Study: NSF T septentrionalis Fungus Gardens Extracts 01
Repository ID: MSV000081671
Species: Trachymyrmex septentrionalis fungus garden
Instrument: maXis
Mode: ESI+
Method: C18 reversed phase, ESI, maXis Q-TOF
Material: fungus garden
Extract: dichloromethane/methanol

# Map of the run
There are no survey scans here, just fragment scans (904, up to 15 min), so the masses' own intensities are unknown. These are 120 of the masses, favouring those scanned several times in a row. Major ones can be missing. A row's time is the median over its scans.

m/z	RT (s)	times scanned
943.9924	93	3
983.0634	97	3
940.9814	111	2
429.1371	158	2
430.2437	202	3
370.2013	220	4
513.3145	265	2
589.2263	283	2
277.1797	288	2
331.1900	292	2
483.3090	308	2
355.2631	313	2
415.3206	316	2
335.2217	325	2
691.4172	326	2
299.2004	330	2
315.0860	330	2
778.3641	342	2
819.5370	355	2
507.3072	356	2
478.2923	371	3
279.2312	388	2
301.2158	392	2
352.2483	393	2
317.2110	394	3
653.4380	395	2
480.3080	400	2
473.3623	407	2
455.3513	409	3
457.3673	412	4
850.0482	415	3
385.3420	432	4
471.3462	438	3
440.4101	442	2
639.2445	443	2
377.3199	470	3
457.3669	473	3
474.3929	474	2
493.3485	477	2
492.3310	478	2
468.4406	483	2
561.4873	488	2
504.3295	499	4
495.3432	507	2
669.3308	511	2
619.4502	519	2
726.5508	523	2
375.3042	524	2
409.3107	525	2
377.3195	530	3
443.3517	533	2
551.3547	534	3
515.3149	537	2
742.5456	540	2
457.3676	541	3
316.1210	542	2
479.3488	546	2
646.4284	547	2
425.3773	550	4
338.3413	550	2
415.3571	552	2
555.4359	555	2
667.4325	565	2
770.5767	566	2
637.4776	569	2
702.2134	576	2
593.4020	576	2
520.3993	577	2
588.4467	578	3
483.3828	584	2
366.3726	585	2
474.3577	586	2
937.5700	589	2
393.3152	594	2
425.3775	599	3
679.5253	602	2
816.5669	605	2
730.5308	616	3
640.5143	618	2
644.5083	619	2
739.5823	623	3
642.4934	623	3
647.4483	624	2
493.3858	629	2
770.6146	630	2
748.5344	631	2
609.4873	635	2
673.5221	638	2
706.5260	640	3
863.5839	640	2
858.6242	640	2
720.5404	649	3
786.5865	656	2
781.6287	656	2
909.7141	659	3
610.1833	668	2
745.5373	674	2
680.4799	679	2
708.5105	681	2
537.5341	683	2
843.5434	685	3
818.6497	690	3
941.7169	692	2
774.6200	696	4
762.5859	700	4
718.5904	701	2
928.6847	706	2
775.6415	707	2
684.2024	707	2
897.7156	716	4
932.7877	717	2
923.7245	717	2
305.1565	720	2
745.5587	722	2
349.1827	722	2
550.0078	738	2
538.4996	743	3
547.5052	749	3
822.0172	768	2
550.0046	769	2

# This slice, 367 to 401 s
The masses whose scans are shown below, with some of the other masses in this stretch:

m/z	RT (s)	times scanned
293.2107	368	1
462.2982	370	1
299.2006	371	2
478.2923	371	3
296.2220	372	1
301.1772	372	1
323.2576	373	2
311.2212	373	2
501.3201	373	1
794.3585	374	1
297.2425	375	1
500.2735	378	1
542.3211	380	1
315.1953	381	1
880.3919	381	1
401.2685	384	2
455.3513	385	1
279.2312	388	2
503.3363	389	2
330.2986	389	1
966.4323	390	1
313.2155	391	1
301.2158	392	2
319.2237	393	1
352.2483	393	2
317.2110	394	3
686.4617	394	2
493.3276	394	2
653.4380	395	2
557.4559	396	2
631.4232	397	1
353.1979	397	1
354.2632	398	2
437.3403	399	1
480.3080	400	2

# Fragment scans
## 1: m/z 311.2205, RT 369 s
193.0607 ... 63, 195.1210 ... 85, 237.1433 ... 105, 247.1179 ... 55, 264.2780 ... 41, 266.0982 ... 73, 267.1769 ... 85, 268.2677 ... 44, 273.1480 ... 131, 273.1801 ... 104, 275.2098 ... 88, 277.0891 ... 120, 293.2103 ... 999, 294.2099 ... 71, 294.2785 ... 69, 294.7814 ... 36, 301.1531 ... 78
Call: Best ion formula, uncertain: C18H31O4+. This scan alone may not settle the call. Estimated probability 0.79.
Ranked candidates for C18H30O4 [M+H]+: Plymuthipyranone B, CCCCCCCCCC1CC(=O)C(=C(O)CCC)C(=O)O1 0.11; 3-(1-hydroxydecylidene)-6-propyloxane-2,4-dione, CCCCCCCCCC(O)=C1C(=O)CC(CCC)OC1=O 0.03; not listed 0.86
Peak formulas, by exact mass: 293.2103 = C18H29O3+ (H2O lost)

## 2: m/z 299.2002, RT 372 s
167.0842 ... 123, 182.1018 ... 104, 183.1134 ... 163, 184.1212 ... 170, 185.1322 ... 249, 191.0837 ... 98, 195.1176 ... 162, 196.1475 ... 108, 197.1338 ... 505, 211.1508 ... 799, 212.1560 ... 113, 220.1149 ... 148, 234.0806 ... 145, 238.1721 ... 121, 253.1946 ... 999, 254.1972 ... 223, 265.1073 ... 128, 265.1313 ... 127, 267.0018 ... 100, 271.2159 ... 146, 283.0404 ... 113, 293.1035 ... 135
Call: Ion formula C20H27O2+; adduct and structure open. Some main peaks are unassigned, so the spectrum may be mixed.

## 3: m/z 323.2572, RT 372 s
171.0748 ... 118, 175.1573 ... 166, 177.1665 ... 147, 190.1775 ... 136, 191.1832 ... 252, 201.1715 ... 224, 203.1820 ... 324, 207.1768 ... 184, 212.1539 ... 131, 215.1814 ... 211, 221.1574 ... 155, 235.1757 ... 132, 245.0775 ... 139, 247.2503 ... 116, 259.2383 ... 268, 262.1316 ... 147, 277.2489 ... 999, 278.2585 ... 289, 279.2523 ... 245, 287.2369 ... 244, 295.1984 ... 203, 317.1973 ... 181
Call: Best ion formula, uncertain: C20H35O3+. Some main peaks are unassigned, so the spectrum may be mixed.

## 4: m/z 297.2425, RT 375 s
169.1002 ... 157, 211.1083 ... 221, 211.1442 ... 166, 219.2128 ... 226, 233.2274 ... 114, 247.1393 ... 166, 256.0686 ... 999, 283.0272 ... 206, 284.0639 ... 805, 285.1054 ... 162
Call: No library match. No confident formula. Neutral losses: CH2O2 + H2O to 233.2274.

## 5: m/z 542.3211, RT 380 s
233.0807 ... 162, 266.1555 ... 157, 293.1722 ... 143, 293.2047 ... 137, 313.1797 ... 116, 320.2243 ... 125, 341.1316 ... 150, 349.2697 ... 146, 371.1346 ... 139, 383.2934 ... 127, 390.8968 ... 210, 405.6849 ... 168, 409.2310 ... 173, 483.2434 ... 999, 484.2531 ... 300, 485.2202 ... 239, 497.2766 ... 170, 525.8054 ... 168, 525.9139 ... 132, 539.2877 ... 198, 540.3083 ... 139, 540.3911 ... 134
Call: Best ion formula, uncertain: C26H50NNaO7P+.

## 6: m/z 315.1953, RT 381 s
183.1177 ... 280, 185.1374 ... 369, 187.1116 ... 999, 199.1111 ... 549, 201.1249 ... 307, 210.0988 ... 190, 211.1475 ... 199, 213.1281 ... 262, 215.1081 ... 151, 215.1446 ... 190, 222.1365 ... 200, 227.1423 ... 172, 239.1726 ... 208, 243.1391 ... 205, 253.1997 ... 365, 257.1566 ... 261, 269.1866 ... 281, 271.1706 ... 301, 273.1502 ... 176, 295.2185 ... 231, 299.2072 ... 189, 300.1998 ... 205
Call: Ion C20H27O3+, likely [M+H]+ of C20H26O3; structure open. Some main peaks are unassigned, so the spectrum may be mixed.

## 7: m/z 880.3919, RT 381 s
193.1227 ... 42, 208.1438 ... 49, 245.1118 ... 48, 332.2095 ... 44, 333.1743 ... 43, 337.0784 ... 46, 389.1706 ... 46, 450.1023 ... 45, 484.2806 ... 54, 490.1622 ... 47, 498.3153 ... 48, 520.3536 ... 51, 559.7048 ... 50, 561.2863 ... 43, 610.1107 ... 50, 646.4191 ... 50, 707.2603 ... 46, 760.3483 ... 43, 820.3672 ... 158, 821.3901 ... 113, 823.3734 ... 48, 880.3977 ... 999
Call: Best ion formula, uncertain: C40H63O21+. The selected precursor is its M+1 isotope peak.

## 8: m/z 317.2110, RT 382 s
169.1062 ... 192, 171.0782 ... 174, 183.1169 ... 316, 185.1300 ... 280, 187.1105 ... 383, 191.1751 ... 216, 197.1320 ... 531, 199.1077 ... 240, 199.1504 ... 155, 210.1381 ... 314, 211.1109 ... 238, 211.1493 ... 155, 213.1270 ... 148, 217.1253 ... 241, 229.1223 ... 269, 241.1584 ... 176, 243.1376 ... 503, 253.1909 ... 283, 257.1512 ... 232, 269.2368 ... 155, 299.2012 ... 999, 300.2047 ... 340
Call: Ion formula C20H29O3+; adduct and structure open.

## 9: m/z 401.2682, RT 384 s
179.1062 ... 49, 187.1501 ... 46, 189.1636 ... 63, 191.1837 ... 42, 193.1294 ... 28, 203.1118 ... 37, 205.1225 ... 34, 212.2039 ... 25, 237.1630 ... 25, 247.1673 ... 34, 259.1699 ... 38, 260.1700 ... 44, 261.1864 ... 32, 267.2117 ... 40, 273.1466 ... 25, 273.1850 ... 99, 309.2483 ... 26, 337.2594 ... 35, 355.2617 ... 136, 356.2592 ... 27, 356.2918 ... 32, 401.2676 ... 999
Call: Ion formula C25H37O4+; adduct and structure open.

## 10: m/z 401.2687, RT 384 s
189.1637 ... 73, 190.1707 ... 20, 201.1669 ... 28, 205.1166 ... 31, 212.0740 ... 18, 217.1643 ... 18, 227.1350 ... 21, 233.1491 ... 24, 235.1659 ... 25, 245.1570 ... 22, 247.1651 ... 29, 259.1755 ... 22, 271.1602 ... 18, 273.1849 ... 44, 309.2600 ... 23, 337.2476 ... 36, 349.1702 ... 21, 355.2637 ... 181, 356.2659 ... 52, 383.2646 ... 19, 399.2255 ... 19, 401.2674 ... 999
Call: Ion formula C25H37O4+; adduct and structure open.

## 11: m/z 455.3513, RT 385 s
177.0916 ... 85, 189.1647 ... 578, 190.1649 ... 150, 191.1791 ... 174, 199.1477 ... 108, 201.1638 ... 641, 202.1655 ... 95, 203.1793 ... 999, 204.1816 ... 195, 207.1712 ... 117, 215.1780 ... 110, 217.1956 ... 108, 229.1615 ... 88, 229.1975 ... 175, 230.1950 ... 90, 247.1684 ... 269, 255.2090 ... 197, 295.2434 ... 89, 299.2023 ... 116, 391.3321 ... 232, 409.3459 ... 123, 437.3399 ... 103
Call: Ion formula C30H47O3+; adduct and structure open. This scan alone may not settle the call. Estimated probability 0.96.
Ranked candidates for C30H46O3 [M+H]+: CCCCC1CCC(C(=O)OC2CCC3C4CCC5=CC(=O)CCC5(C)C4CCC23C)CC1 0.12; not listed 0.88
Peak formulas, by exact mass: 437.3399 = C30H45O2+ (H2O lost); 409.3459 = C29H45O+ (CH2O2 lost); 247.1684 = C16H23O2+; 217.1956 = C16H25+; 203.1793 = C15H23+; 201.1638 = C15H21+; 199.1477 = C15H19+; 191.1791 = C14H23+; 177.0916 = C11H13O2+

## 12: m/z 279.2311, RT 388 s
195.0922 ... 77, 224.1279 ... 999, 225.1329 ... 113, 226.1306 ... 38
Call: Best ion formula, uncertain: C18H31O2+. Some main peaks are unassigned, so the spectrum may be mixed.

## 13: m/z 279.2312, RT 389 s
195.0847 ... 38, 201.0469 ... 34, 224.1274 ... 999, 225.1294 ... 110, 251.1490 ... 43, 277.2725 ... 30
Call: Best ion formula, uncertain: C18H31O2+. Some main peaks are unassigned, so the spectrum may be mixed.

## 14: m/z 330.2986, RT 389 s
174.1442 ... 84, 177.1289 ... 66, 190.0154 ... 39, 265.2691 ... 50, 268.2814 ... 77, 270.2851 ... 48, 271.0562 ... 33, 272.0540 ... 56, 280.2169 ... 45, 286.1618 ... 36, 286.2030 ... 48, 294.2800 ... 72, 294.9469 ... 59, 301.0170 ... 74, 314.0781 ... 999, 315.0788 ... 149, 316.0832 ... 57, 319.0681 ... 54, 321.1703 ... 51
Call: Best ion formula, uncertain: C19H40NO3+. This scan alone may not settle the call. Some main peaks are unassigned, so the spectrum may be mixed.

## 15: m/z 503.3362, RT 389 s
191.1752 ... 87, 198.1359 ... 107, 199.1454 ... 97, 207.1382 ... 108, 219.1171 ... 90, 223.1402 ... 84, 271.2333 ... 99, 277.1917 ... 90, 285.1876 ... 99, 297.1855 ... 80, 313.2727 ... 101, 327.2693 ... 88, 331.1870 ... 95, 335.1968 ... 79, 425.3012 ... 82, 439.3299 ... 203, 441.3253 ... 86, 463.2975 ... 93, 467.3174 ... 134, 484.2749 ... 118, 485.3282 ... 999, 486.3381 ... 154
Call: Ion formula C30H47O6+; adduct and structure open.

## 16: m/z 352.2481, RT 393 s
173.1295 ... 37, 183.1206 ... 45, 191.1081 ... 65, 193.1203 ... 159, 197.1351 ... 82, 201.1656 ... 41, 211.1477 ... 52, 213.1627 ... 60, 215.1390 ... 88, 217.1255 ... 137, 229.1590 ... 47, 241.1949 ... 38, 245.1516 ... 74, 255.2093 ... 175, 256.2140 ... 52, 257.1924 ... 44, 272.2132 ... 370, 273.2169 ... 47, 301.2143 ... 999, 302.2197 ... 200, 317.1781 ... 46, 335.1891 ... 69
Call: Best ion formula, uncertain: C20H34NO4+. This scan alone may not settle the call.

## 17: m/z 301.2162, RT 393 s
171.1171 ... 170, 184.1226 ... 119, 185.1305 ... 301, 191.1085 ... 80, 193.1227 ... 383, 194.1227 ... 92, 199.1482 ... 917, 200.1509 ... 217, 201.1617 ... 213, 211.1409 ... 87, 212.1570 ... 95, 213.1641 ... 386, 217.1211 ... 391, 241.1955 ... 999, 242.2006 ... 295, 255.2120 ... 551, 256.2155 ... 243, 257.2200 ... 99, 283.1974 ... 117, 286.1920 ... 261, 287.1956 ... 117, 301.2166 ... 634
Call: Ion C20H29O2+, likely [M+H]+ of C20H28O2; structure open. Estimated probability 0.76.
Peak formulas, by exact mass: 301.2166 = C20H29O2+ (precursor); 286.1920 = C19H26O2+•; 241.1955 = C18H25+ (C2H4O2 lost); 217.1211 = C14H17O2+ (C6H12 lost); 213.1641 = C16H21+ (C4H8O2 lost); 199.1482 = C15H19+ (C5H10O2 lost); 193.1227 = C12H17O2+ (C8H12 lost); 171.1171 = C13H15+ (C7H14O2 lost)

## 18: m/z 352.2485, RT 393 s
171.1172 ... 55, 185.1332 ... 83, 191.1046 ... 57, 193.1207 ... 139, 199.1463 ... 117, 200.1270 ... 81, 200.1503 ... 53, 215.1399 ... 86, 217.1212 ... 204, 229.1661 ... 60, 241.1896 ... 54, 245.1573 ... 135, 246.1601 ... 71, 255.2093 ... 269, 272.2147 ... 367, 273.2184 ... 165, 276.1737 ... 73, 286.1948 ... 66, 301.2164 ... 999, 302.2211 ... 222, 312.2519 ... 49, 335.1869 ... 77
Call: Best ion formula, uncertain: C20H34NO4+.

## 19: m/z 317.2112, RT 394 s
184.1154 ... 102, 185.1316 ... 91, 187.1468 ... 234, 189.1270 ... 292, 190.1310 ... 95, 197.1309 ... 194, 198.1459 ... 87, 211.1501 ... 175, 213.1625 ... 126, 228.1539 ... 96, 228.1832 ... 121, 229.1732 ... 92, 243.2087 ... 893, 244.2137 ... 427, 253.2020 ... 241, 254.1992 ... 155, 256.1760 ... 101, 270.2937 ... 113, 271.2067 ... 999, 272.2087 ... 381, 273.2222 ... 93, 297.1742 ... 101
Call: Ion formula C20H29O3+; adduct and structure open.

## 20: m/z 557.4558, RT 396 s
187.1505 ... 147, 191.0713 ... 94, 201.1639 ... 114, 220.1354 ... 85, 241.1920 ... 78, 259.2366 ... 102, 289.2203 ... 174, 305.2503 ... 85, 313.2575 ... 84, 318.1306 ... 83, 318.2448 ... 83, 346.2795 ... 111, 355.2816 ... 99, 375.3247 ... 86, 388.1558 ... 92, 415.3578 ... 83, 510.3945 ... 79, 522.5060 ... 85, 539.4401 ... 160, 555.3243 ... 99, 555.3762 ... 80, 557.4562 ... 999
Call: Best ion formula, uncertain: C36H61O4+.

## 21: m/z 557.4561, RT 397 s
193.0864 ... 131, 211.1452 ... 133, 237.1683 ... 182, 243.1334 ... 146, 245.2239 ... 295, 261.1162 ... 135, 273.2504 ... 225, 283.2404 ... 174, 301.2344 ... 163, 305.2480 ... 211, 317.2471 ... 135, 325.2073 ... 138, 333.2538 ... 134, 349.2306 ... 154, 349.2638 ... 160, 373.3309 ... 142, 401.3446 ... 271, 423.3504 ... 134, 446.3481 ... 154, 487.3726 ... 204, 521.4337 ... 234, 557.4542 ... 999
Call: Best ion formula, uncertain: C36H61O4+. Some main peaks are unassigned, so the spectrum may be mixed.

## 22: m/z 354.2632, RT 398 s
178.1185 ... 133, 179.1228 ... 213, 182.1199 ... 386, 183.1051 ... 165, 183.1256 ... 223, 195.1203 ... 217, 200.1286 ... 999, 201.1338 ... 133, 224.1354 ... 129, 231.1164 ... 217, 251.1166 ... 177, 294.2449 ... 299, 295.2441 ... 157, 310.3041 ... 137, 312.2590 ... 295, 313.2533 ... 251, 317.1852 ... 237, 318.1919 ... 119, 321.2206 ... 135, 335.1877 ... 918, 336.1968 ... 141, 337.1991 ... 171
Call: Ion formula C20H36NO4+; adduct and structure open. Some main peaks are unassigned, so the spectrum may be mixed.

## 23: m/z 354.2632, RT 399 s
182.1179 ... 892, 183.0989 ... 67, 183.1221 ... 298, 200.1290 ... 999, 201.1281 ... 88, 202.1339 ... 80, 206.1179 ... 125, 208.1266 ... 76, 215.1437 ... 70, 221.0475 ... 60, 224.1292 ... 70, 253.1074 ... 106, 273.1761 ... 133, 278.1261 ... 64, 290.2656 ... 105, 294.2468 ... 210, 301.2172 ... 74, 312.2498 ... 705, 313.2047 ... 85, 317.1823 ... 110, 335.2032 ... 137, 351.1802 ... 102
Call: Ion formula C20H36NO4+; adduct and structure open. This scan alone may not settle the call. Some main peaks are unassigned, so the spectrum may be mixed.

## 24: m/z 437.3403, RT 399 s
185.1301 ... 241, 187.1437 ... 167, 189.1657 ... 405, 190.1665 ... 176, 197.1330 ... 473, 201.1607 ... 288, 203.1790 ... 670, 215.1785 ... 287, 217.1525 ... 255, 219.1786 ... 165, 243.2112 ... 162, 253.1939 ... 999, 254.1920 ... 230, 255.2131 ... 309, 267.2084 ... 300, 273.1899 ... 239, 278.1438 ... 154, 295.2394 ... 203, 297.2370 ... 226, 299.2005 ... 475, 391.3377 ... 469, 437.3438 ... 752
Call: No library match. Tentative formulas, best first: C30H45O2+ 0.35.

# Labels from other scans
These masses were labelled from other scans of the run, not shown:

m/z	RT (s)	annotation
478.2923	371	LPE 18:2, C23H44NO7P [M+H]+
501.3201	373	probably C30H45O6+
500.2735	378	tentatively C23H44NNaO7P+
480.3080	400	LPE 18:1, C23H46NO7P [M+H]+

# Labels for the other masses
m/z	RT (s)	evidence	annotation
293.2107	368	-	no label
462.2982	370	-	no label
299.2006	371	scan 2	probably C20H27O2+ (the spectrum may be mixed)
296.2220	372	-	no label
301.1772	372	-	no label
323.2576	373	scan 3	tentatively C20H35O3+ (the spectrum may be mixed)
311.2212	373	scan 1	tentatively C18H31O4+
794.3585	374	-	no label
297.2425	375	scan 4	no label
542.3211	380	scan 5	tentatively C26H50NNaO7P+
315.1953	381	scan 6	probably C20H26O3 [M+H]+ (the spectrum may be mixed)
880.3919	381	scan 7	perhaps an isotope peak of C40H63O21+
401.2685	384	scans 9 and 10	probably C25H37O4+
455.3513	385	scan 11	probably C30H47O3+
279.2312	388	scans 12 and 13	tentatively C18H31O2+ (the spectrum may be mixed)
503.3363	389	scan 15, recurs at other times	probably C30H47O6+ (perhaps background, or a peak's tail)
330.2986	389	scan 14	tentatively C19H40NO3+ (the spectrum may be mixed)
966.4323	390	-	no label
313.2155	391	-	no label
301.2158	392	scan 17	probably C20H28O2 [M+H]+
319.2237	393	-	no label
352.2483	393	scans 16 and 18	tentatively C20H34NO4+
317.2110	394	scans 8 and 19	probably C20H29O3+
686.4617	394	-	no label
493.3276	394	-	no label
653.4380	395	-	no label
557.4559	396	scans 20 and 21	tentatively C36H61O4+
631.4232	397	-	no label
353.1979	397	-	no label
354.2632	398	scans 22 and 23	probably C20H36NO4+ (the spectrum may be mixed)
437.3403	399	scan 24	no label